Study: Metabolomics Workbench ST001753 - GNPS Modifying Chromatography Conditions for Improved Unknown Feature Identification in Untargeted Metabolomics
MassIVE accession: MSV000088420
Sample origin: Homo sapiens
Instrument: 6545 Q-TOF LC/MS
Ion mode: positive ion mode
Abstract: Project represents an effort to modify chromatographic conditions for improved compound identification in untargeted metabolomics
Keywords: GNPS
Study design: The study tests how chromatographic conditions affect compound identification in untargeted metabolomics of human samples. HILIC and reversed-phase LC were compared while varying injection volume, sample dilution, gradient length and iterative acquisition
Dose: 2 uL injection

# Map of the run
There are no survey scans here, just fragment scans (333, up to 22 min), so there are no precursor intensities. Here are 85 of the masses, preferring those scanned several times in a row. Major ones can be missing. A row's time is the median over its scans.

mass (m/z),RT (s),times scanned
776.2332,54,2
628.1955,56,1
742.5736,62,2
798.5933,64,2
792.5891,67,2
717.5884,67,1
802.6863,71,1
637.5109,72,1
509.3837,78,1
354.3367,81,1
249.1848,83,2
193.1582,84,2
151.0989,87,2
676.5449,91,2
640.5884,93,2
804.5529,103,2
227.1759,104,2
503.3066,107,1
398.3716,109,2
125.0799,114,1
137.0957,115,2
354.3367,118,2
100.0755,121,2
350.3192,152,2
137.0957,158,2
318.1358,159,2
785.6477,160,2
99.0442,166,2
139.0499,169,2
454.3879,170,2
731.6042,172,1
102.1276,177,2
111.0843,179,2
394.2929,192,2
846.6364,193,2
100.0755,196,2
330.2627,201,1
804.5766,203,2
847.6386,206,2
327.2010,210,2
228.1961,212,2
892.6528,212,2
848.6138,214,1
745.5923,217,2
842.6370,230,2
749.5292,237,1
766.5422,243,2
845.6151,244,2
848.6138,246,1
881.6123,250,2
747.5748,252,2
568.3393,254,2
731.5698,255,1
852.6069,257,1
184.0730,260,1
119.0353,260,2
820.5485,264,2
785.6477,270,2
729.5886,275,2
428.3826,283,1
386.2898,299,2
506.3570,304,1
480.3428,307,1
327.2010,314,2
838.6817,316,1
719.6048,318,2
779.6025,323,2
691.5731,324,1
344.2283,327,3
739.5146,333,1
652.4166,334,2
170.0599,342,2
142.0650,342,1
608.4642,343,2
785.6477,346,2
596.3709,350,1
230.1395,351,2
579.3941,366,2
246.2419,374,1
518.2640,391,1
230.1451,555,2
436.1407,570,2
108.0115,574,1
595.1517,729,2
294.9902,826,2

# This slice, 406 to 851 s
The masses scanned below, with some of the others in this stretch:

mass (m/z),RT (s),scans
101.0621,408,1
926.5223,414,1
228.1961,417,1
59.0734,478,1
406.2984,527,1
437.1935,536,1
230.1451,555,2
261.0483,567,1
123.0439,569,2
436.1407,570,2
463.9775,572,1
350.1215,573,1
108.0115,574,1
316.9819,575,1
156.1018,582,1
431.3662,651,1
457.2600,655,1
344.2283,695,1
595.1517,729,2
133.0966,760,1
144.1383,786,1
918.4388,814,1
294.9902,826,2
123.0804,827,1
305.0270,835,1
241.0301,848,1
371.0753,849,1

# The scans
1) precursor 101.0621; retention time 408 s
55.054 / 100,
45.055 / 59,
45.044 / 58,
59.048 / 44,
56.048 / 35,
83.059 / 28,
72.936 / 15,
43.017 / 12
Formula: undetermined. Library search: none.

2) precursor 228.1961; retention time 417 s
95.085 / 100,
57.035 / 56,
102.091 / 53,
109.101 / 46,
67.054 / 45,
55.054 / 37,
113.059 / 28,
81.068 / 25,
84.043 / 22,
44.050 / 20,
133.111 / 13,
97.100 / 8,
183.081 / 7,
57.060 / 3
Ion formula C13H26NO2+; adduct and structure open. Confidence 0.95.
Annotated peaks:
- 113.059 = C6H9O2+
- 109.101 = C8H13+
- 102.091 = C5H12NO+
- 95.085 = C7H11+
- 67.054 = C5H7+
- 55.054 = C4H7+
- 44.050 = C2H6N+

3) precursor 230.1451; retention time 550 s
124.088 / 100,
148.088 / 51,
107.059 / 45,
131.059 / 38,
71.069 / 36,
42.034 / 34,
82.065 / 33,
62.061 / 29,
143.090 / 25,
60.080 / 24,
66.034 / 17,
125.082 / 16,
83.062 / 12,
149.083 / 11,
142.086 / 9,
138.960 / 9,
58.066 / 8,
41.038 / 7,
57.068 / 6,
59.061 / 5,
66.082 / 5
Fragments with one fitting formula: 60.080 C3H10N+, 59.061 C2H7N2+. Formula: undetermined. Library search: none.

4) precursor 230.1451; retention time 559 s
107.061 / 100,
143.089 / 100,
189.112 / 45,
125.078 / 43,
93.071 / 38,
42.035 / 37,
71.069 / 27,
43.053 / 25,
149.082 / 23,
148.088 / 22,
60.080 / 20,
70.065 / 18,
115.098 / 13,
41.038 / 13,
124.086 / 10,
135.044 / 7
Fragments with one fitting formula: 60.080 C3H10N+, 43.053 C3H7+. Formula: undetermined. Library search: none.

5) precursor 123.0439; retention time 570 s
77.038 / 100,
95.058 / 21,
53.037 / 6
Ion C7H7O2+, likely [M+H]+ of C7H6O2; structure open. Confidence 0.94.
Annotated peaks:
- 77.038 = C6H5+ loss of CH2O2

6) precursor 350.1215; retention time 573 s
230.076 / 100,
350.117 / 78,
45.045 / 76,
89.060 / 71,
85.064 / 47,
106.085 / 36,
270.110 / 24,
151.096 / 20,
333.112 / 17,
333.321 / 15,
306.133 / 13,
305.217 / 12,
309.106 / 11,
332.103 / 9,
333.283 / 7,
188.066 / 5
Fragments with one fitting formula: 106.085 C4H12NO2+, 89.060 C4H9O2+. Possible markers: 89.060 (polyethylene glycol unit). Formula: undetermined. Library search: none.

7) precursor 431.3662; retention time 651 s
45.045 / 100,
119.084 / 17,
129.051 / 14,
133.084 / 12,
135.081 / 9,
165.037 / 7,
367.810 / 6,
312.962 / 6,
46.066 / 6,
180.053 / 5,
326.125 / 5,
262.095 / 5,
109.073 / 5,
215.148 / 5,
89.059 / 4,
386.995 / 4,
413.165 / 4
Fragments with one fitting formula: 135.081 C9H11O+, 46.066 C2H8N+. Formula: undetermined. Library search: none.

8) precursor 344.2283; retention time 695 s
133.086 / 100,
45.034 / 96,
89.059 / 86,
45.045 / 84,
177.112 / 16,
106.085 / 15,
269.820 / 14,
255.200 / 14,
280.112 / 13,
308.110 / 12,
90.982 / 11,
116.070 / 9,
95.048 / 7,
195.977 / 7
Fragments with one fitting formula: 116.070 C5H10NO2+, 89.059 C4H9O2+, 45.034 C2H5O+. Possible markers: 89.059 (polyethylene glycol unit). Formula: undetermined. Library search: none.

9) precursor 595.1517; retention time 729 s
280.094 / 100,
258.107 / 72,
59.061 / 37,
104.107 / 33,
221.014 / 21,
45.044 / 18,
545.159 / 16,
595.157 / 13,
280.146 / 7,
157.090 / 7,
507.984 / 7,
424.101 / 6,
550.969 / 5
Fragments with one fitting formula: 104.107 C5H14NO+, 59.061 C2H7N2+. Possible markers: 104.107 (choline). Formula: undetermined. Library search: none.

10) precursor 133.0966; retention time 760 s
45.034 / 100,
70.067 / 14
Best ion formula, uncertain: C5H13N2O2+. Confidence 0.77. Likely class: Carboxylic acids and derivatives.
Annotated peaks:
- 45.034 = C2H5O+ loss of C3H8N2O

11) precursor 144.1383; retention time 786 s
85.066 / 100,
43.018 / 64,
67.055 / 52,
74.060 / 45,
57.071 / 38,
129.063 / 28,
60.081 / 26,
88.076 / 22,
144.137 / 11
Ion C8H18NO+, likely [M]+ of C8H18NO; structure open. Confidence 0.72.
Chance of each structure for C8H18NO [M]+:
- trimethyl(oxolan-2-ylmethyl)azanium, C[N+](C)(C)CC1CCCO1 0.07
- trimethyl(5-oxopentyl)azanium, C[N+](C)(C)CCCCC=O 0.03
- none of these 0.90
Annotated peaks:
- 144.137 = C8H18NO+ precursor
- 88.076 = C4H10NO+ loss of C4H8
- 85.066 = C5H9O+ loss of C3H9N
- 74.060 = C3H8NO+ loss of C5H10
- 67.055 = C5H7+
- 60.081 = C3H10N+ loss of C5H8O
- 43.018 = C2H3O+

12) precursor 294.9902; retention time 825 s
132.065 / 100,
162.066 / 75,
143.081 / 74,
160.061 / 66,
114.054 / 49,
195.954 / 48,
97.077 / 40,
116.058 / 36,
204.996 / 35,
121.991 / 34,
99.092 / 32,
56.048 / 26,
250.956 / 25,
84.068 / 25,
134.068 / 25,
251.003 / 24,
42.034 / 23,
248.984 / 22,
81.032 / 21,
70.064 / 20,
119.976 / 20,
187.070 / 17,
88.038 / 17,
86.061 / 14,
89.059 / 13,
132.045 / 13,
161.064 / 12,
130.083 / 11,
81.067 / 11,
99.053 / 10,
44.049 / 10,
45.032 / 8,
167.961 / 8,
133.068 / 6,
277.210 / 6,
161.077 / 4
Losses from the precursor: CH2O2 to 248.984. Fragments with one fitting formula: 89.059 C4H9O2+, 86.061 C4H8NO+, 56.048 C3H6N+, 45.032 C2H5O+, 44.049 C2H6N+, 42.034 C2H4N+. Formula: undetermined. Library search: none.

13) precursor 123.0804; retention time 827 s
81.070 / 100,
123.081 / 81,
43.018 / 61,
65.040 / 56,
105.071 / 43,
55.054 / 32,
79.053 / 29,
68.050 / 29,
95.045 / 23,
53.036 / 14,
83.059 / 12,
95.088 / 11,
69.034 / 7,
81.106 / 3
Ion C8H11O+, likely [M+H]+ of C8H10O; structure open. Confidence 0.76.
Chance of each structure for C8H10O [M+H]+:
- 5-methylbicyclo[3.2.0]hept-3-en-6-one, CC12C=CCC1CC2=O 0.14
- 1-methylbicyclo[2.2.1]hept-5-en-2-one, CC12C=CC(CC1=O)C2 0.12
- 3-methylbicyclo[3.2.0]hept-3-en-6-one, CC1=CC2C(=O)CC2C1 0.09
- 2-methylbicyclo[3.2.0]hept-3-en-6-one, CC1C=CC2C(=O)CC12 0.03
- none of these 0.62
Annotated peaks:
- 123.081 = C8H11O+ precursor
- 105.071 = C8H9+ loss of H2O
- 81.070 = C6H9+ loss of C2H2O
- 79.053 = C6H7+ loss of C2H4O
- 69.034 = C4H5O+ loss of C4H6
- 65.040 = C5H5+ loss of C3H6O
- 55.054 = C4H7+ loss of C4H4O
- 43.018 = C2H3O+ loss of C6H8

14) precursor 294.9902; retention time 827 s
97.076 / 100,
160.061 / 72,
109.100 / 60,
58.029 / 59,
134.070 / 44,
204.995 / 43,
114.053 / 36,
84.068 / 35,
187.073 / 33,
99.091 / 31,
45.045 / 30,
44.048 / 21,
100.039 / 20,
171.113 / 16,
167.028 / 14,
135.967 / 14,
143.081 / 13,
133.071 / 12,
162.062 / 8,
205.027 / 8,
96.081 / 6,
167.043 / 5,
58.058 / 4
Fragments with one fitting formula: 58.029 C2H4NO+, 44.048 C2H6N+. Formula: undetermined. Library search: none.

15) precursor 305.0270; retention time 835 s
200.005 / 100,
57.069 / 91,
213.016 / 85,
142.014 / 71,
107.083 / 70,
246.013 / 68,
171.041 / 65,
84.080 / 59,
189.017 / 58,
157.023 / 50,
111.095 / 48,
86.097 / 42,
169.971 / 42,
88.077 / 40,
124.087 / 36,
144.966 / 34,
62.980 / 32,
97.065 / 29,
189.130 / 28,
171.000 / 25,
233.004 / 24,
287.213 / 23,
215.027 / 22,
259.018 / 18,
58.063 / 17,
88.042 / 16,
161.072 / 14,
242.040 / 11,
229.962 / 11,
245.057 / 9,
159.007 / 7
Fragments with one fitting formula: 142.014 C5H4NO4+, 88.077 C4H10NO+, 86.097 C5H12N+, 84.080 C5H10N+, 57.069 C4H9+. Possible markers: 86.097 (leucine or isoleucine immonium), 84.080 (lysine or pipecolate immonium). Ranked ion formulas (unconfirmed): C10H13N2O5S2+, score 0.34. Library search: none.

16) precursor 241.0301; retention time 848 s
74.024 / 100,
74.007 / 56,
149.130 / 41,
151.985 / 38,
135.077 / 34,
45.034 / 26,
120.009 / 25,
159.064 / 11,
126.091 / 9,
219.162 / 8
[M+H]+ of C6H12N2O4S2, probably Cystine, NC(CSSCC(N)C(=O)O)C(=O)O. Confidence 0.76.
Chance of each structure for C6H12N2O4S2 [M+H]+:
- Cystine, NC(CSSCC(N)C(=O)O)C(=O)O 0.76
- none of these 0.24
Annotated peaks:
- 135.077 = C4H11N2O3+
- 74.024 = C2H4NO2+
- 74.007 = C2H4NS+
- 45.034 = C2H5O+

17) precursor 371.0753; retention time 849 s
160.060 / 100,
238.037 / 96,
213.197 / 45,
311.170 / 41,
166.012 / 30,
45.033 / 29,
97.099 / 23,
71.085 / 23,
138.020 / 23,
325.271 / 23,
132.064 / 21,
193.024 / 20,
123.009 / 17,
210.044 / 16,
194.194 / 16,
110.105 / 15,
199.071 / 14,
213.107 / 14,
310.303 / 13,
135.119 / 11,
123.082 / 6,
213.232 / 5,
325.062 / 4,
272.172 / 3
Fragments with one fitting formula: 71.085 C5H11+, 45.033 C2H5O+. Formula: undetermined. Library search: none.

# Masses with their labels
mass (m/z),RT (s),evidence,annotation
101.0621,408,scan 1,no label
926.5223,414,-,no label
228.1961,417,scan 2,C13H26NO2+
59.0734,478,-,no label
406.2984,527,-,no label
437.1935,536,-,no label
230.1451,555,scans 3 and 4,no label
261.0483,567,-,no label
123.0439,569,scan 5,probably C7H6O2 [M+H]+
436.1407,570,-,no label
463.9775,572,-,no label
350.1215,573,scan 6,no label
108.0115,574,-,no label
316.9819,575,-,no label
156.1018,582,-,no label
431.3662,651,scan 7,no label
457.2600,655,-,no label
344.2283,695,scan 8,no label
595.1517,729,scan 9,no label
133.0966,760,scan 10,tentatively C5H13N2O2+
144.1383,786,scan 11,probably C8H18NO [M]+
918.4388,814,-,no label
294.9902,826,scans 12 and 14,no label
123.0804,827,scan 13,probably C8H10O [M+H]+
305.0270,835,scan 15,no label
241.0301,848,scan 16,"likely Cystine, C6H12N2O4S2 [M+H]+"
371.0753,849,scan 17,no label